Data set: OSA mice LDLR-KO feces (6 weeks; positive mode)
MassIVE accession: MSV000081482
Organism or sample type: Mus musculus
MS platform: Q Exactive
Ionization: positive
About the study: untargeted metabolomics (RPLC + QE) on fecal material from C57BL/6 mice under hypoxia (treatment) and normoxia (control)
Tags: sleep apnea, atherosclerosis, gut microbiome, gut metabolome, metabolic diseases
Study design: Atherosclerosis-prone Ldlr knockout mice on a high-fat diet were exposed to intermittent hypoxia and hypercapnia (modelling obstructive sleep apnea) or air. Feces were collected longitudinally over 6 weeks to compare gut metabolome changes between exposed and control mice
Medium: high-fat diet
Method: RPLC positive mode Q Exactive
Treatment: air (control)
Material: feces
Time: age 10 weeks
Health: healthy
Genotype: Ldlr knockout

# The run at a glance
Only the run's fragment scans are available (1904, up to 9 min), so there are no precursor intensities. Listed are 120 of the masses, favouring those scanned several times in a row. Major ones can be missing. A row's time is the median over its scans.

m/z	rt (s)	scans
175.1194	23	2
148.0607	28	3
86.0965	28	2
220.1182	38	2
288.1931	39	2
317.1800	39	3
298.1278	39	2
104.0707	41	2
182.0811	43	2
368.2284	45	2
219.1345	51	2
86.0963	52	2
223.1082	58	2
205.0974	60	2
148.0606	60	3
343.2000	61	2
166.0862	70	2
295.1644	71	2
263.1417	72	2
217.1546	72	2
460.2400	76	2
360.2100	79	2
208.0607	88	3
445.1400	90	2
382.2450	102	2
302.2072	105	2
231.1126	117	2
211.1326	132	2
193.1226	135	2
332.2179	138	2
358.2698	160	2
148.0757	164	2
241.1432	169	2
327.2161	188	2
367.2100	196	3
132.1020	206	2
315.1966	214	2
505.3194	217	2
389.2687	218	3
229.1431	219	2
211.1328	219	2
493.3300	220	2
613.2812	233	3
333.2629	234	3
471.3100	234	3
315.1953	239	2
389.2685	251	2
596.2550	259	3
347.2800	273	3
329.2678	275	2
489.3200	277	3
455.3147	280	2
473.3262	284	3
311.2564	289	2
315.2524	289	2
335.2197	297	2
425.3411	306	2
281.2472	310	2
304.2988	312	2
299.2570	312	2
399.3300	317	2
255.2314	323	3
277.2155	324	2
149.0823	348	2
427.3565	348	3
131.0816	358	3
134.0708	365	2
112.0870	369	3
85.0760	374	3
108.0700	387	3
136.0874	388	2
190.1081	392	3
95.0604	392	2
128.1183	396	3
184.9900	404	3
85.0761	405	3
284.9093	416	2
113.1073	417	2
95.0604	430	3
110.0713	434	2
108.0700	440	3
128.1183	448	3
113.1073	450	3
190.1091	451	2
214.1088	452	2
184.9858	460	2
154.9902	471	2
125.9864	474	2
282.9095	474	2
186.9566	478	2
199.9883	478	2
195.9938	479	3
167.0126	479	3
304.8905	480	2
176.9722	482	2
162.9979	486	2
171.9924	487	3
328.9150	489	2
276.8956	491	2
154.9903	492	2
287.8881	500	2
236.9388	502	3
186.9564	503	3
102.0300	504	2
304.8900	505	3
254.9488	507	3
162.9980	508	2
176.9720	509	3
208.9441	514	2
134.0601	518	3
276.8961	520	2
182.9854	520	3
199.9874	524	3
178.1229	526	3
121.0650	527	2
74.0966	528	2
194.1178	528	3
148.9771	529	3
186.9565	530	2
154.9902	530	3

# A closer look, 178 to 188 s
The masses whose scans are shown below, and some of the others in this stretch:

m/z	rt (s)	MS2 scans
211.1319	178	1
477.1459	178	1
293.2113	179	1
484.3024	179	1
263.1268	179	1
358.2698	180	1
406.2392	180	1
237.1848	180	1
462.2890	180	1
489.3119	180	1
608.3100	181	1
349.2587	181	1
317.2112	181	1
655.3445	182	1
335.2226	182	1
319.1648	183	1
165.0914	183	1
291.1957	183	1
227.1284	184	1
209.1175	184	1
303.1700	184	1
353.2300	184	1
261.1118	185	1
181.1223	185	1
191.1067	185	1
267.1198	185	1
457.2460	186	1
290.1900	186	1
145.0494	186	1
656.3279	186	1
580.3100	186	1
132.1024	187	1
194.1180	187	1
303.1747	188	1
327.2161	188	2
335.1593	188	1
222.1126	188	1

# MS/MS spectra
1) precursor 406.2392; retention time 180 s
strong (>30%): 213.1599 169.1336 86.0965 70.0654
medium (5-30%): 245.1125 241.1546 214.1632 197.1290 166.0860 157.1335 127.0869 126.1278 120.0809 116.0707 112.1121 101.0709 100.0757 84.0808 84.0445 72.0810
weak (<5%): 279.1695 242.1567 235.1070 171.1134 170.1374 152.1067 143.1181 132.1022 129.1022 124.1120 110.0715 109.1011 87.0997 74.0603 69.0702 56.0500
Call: By mass alone: 126.1278 C8H16N+, 120.0809 C8H10N+, 116.0707 C5H10NO2+, 112.1121 C7H14N+, 101.0709 C4H9N2O+, 86.0965 C5H12N+, 84.0808 C5H10N+, 84.0445 C4H6NO+, 72.0810 C4H10N+, 70.0654 C4H8N+.

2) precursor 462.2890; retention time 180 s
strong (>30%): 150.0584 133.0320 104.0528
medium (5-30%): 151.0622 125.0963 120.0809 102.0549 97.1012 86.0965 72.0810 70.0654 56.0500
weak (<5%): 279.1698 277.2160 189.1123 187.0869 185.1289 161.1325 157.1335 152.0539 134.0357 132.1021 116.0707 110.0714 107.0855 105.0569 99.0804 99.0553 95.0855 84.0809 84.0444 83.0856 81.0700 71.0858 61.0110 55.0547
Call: Tentative composition C23H44NO6S+. This scan alone may not settle the call. Estimated probability 0.70.
Peaks: 56.0500 = C3H6N+; 70.0654 = C4H8N+; 72.0810 = C4H10N+; 86.0965 = C5H12N+; 97.1012 = C7H13+; 102.0549 = C4H8NO2+; 104.0528 = C4H10NS+; 120.0809 = C8H10N+; 125.0963 = C8H13O+; 133.0320 = C5H9O2S+; 150.0584 = C5H12NO2S+; 189.1123 = C9H17O4+

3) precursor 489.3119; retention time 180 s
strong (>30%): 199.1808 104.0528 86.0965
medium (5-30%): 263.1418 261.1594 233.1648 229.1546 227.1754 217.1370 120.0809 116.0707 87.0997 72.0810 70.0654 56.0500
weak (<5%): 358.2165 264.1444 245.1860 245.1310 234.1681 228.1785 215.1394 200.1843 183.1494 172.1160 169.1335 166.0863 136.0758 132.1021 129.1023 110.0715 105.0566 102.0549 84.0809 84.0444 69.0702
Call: Tentative composition C23H45N4O5S+. Estimated probability 0.76.
Peaks: 56.0500 = C3H6N+; 70.0654 = C4H8N+; 72.0810 = C4H10N+; 86.0965 = C5H12N+; 104.0528 = C4H10NS+; 116.0707 = C5H10NO2+; 120.0809 = C8H10N+; 199.1808 = C11H23N2O+; 217.1370 = C10H21N2OS+; 227.1754 = C12H23N2O2+; 229.1546 = C11H21N2O3+; 233.1648 = C14H21N2O+; 261.1594 = C15H21N2O2+

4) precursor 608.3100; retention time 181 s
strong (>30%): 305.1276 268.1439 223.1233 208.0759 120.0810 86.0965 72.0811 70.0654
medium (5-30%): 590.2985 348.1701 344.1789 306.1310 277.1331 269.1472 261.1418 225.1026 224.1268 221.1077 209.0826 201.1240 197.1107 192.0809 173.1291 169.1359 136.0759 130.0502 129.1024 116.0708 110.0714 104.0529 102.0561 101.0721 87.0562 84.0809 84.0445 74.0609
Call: Tentative composition C33H43N4O7+. What was isolated is the M+1 isotope of that ion. Estimated probability 0.63.

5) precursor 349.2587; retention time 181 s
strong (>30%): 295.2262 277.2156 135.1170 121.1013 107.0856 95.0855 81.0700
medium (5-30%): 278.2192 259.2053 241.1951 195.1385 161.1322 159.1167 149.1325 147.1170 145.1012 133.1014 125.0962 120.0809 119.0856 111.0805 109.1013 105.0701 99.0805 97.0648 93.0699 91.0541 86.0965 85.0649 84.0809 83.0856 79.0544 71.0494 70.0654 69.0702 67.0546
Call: Losses from the precursor: 3 H2O to 295.2262. By mass alone: 149.1325 C11H17+, 147.1170 C11H15+, 145.1012 C11H13+, 135.1170 C10H15+, 133.1014 C10H13+, 120.0809 C8H10N+, 119.0856 C9H11+, 109.1013 C8H13+, 107.0856 C8H11+, 105.0701 C8H9+, 95.0855 C7H11+, 93.0699 C7H9+, 91.0541 C7H7+, 86.0965 C5H12N+, 84.0809 C5H10N+, 83.0856 C6H11+, 81.0700 C6H9+, 79.0544 C6H7+, 70.0654 C4H8N+, 69.0702 C5H9+, 67.0546 C5H7+.

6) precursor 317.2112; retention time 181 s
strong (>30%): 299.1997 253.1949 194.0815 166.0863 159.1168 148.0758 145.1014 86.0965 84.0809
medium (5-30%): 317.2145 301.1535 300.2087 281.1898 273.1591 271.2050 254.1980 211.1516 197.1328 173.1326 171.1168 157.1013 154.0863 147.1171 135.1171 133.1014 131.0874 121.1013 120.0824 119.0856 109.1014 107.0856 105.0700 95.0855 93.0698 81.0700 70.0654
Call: Losses from the precursor: H2O to 299.1997, 2 H2O to 281.1898, CH2O2 to 271.2050, CH2O2 + H2O to 253.1949. By mass alone: 159.1168 C12H15+, 157.1013 C12H13+, 147.1171 C11H15+, 145.1014 C11H13+, 135.1171 C10H15+, 133.1014 C10H13+, 119.0856 C9H11+, 109.1014 C8H13+, 107.0856 C8H11+, 105.0700 C8H9+, 95.0855 C7H11+, 93.0698 C7H9+, 86.0965 C5H12N+, 84.0809 C5H10N+, 81.0700 C6H9+, 70.0654 C4H8N+.

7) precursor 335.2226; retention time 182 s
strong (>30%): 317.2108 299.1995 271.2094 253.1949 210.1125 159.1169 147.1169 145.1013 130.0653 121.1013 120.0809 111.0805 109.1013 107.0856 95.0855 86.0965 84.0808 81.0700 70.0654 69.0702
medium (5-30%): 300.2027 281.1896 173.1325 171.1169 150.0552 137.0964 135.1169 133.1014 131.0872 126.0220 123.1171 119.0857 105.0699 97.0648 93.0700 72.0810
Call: Losses from the precursor: H2O to 317.2108, 3 H2O to 281.1896. By mass alone: 171.1169 C13H15+, 159.1169 C12H15+, 147.1169 C11H15+, 145.1013 C11H13+, 135.1169 C10H15+, 133.1014 C10H13+, 130.0653 C9H8N+, 123.1171 C9H15+, 120.0809 C8H10N+, 119.0857 C9H11+, 109.1013 C8H13+, 107.0856 C8H11+, 105.0699 C8H9+, 95.0855 C7H11+, 93.0700 C7H9+, 86.0965 C5H12N+, 84.0808 C5H10N+, 81.0700 C6H9+, 72.0810 C4H10N+, 70.0654 C4H8N+, 69.0702 C5H9+.

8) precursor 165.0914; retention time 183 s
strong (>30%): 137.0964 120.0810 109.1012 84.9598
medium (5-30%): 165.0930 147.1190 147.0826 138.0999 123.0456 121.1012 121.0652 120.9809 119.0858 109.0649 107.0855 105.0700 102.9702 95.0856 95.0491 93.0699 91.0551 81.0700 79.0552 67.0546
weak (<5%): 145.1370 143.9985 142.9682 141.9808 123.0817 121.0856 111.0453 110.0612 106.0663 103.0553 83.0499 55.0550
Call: Losses from the precursor: CO to 137.0964, CH2O2 to 119.0858. By mass alone: 120.0810 C8H10N+, 119.0858 C9H11+, 109.1012 C8H13+, 107.0855 C8H11+, 105.0700 C8H9+, 95.0856 C7H11+, 93.0699 C7H9+, 91.0551 C7H7+, 81.0700 C6H9+, 79.0552 C6H7+, 67.0546 C5H7+.

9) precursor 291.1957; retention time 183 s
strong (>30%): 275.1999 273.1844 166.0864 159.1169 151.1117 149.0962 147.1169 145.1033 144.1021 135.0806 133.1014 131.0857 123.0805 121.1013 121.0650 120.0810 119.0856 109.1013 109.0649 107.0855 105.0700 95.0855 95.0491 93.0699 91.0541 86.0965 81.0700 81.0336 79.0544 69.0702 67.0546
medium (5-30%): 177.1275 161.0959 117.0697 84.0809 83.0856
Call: Losses from the precursor: H2O to 273.1844. By mass alone: 159.1169 C12H15+, 147.1169 C11H15+, 133.1014 C10H13+, 131.0857 C10H11+, 119.0856 C9H11+, 109.1013 C8H13+, 107.0855 C8H11+, 105.0700 C8H9+, 95.0855 C7H11+, 93.0699 C7H9+, 91.0541 C7H7+, 86.0965 C5H12N+, 84.0809 C5H10N+, 83.0856 C6H11+, 81.0700 C6H9+, 79.0544 C6H7+, 69.0702 C5H9+, 67.0546 C5H7+.

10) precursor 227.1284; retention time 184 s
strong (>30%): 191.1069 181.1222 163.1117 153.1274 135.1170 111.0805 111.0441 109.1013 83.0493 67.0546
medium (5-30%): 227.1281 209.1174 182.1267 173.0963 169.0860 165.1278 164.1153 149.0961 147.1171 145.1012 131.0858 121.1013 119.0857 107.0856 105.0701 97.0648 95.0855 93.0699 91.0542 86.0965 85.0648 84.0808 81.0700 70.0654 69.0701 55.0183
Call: Losses from the precursor: 2 H2O to 191.1069, CH2O2 to 181.1222, CH2O2 + H2O to 163.1117, C2H2O3 to 153.1274. By mass alone: 147.1171 C11H15+, 135.1170 C10H15+, 119.0857 C9H11+, 109.1013 C8H13+, 107.0856 C8H11+, 105.0701 C8H9+, 95.0855 C7H11+, 93.0699 C7H9+, 91.0542 C7H7+, 86.0965 C5H12N+, 84.0808 C5H10N+, 81.0700 C6H9+, 70.0654 C4H8N+, 69.0701 C5H9+, 67.0546 C5H7+, 55.0183 C3H3O+.

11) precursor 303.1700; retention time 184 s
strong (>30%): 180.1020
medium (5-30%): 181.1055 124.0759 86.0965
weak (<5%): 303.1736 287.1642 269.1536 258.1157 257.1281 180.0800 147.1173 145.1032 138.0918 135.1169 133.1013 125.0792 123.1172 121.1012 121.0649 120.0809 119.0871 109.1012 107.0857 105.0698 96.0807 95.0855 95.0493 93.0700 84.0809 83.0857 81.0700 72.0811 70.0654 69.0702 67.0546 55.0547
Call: Tentative composition C17H23N2O3+. Estimated probability 0.53.
Peaks: 86.0965 = C5H12N+; 124.0759 = C7H10NO+; 138.0918 = C8H12NO+; 180.1020 = C10H14NO2+; 303.1736 = C17H23N2O3+ precursor

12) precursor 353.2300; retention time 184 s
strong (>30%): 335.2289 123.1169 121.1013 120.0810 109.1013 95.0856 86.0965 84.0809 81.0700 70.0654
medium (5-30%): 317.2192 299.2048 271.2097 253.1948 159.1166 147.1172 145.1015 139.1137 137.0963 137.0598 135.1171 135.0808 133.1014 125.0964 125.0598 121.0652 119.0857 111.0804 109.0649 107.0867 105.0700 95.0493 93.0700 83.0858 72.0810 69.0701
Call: By mass alone: 147.1172 C11H15+, 145.1015 C11H13+, 135.1171 C10H15+, 133.1014 C10H13+, 123.1169 C9H15+, 120.0810 C8H10N+, 119.0857 C9H11+, 109.1013 C8H13+, 107.0867 C8H11+, 105.0700 C8H9+, 95.0856 C7H11+, 93.0700 C7H9+, 86.0965 C5H12N+, 84.0809 C5H10N+, 83.0858 C6H11+, 81.0700 C6H9+, 72.0810 C4H10N+, 70.0654 C4H8N+, 69.0701 C5H9+.

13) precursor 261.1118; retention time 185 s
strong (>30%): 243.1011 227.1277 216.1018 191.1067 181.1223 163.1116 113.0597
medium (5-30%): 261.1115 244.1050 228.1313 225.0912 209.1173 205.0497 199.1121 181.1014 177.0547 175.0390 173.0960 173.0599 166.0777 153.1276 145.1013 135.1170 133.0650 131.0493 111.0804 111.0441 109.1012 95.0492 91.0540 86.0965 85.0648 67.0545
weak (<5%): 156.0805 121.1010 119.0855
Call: Ion C15H17O4+, likely [M+H]+ of C15H16O4; structure open. Estimated probability 0.88.
Peaks: 67.0545 = C5H7+; 85.0648 = C5H9O+; 91.0540 = C7H7+; 95.0492 = C6H7O+; 109.1012 = C8H13+; 111.0441 = C6H7O2+; 111.0804 = C7H11O+; 113.0597 = C6H9O2+; 119.0855 = C9H11+; 131.0493 = C9H7O+; 133.0650 = C9H9O+; 145.1013 = C11H13+; 163.1116 = C11H15O+ loss of C4H2O3; 173.0599 = C11H9O2+ loss of C4H8O2; 173.0960 = C12H13O+ loss of C3H4O3; 175.0390 = C10H7O3+ loss of C5H10O; 177.0547 = C10H9O3+ loss of C5H8O; 181.1014 = C14H13+ loss of CH4O4; 191.1067 = C12H15O2+ loss of C3H2O2; 199.1121 = C14H15O+ loss of CH2O3; 205.0497 = C11H9O4+ loss of C4H8; 225.0912 = C15H13O2+ loss of 2 H2O; 243.1011 = C15H15O3+ loss of H2O; 261.1115 = C15H17O4+ precursor

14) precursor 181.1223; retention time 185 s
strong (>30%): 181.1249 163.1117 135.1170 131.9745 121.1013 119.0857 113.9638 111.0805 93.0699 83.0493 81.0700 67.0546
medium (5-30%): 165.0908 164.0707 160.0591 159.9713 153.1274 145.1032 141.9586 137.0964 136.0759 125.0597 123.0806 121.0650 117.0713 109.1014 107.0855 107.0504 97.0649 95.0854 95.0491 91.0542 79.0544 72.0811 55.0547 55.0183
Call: Losses from the precursor: H2O to 163.1117, CO to 153.1274, CH2O2 to 135.1170, C4H8 to 125.0597. By mass alone: 135.1170 C10H15+, 119.0857 C9H11+, 109.1014 C8H13+, 107.0855 C8H11+, 95.0854 C7H11+, 93.0699 C7H9+, 91.0542 C7H7+, 81.0700 C6H9+, 79.0544 C6H7+, 72.0811 C4H10N+, 67.0546 C5H7+, 55.0547 C4H7+, 55.0183 C3H3O+.

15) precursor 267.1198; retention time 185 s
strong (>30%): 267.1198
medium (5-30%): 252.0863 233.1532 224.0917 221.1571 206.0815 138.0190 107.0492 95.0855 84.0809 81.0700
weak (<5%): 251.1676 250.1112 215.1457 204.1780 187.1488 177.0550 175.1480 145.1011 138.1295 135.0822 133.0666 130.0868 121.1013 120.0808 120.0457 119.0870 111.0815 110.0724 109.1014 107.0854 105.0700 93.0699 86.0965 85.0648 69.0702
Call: By mass alone: 120.0808 C8H10N+, 111.0815 C7H11O+, 109.1014 C8H13+, 107.0854 C8H11+, 105.0700 C8H9+, 95.0855 C7H11+, 93.0699 C7H9+, 86.0965 C5H12N+, 84.0809 C5H10N+, 81.0700 C6H9+, 69.0702 C5H9+.

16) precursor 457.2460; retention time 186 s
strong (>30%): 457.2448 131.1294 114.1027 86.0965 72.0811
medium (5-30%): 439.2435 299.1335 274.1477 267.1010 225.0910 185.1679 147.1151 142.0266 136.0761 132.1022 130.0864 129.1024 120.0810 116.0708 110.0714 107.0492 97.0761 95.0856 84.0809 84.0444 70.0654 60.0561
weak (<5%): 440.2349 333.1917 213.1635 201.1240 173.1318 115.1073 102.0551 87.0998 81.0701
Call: By mass alone: 131.1294 C5H15N4+, 120.0810 C8H10N+, 116.0708 C5H10NO2+, 97.0761 C5H9N2+, 95.0856 C7H11+, 86.0965 C5H12N+, 84.0809 C5H10N+, 84.0444 C4H6NO+, 72.0811 C4H10N+, 70.0654 C4H8N+.

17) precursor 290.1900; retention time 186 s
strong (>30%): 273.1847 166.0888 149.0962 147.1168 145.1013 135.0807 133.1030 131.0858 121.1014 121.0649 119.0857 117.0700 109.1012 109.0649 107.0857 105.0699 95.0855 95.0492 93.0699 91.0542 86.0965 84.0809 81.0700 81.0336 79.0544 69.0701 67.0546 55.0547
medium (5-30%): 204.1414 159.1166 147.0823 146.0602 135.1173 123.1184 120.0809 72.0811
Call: By mass alone: 147.1168 C11H15+, 145.1013 C11H13+, 135.1173 C10H15+, 131.0858 C10H11+, 120.0809 C8H10N+, 119.0857 C9H11+, 117.0700 C9H9+, 109.1012 C8H13+, 107.0857 C8H11+, 105.0699 C8H9+, 95.0855 C7H11+, 93.0699 C7H9+, 91.0542 C7H7+, 86.0965 C5H12N+, 84.0809 C5H10N+, 81.0700 C6H9+, 79.0544 C6H7+, 72.0811 C4H10N+, 69.0701 C5H9+, 67.0546 C5H7+, 55.0547 C4H7+. Formula candidates: C13H28N3O2S+ 0.12.

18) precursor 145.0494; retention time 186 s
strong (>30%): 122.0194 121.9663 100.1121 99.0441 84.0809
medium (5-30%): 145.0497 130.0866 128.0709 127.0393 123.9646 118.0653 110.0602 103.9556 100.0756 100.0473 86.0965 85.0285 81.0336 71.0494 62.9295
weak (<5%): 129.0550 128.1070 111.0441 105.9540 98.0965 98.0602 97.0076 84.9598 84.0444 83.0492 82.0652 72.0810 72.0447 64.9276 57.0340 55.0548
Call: Losses from the precursor: H2O to 127.0393, CH2O2 to 99.0441, CH2O2 + H2O to 81.0336, C2H2O3 to 71.0494. By mass alone: 85.0285 C4H5O2+.

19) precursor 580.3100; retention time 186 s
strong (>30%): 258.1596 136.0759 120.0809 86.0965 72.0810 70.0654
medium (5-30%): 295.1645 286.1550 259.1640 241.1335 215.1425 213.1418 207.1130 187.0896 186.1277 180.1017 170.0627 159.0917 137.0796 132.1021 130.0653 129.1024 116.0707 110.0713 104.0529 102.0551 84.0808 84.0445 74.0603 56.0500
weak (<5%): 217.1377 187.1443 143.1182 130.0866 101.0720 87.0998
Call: By mass alone: 130.0653 C9H8N+, 120.0809 C8H10N+, 116.0707 C5H10NO2+, 102.0551 C4H8NO2+, 86.0965 C5H12N+, 84.0808 C5H10N+, 84.0445 C4H6NO+, 74.0603 C3H8NO+, 72.0810 C4H10N+, 70.0654 C4H8N+, 56.0500 C3H6N+.

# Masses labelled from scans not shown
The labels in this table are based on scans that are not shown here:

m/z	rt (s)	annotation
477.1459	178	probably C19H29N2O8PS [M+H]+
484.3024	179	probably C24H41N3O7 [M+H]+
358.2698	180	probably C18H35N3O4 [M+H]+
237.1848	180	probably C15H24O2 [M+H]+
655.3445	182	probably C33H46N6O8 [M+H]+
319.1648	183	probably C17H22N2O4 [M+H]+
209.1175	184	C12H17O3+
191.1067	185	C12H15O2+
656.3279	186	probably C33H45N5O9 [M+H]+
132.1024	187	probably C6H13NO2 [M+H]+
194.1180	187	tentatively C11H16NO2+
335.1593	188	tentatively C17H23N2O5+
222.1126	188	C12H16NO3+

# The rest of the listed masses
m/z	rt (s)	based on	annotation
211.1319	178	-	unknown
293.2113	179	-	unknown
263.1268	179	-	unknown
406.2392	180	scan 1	unknown
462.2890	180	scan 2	tentatively C23H44NO6S+
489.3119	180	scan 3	tentatively C23H45N4O5S+
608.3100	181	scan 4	perhaps an isotope peak of C33H43N4O7+
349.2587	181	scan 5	unknown
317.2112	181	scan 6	unknown
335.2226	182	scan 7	unknown
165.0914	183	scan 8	unknown
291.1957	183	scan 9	unknown
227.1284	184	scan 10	unknown
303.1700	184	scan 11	tentatively C17H23N2O3+
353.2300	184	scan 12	unknown
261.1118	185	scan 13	probably C15H16O4 [M+H]+
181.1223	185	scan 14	unknown
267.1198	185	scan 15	unknown
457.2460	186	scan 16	unknown
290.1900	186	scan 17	unknown
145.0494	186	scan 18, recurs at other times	unknown (perhaps background, or a peak's tail)
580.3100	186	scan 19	unknown
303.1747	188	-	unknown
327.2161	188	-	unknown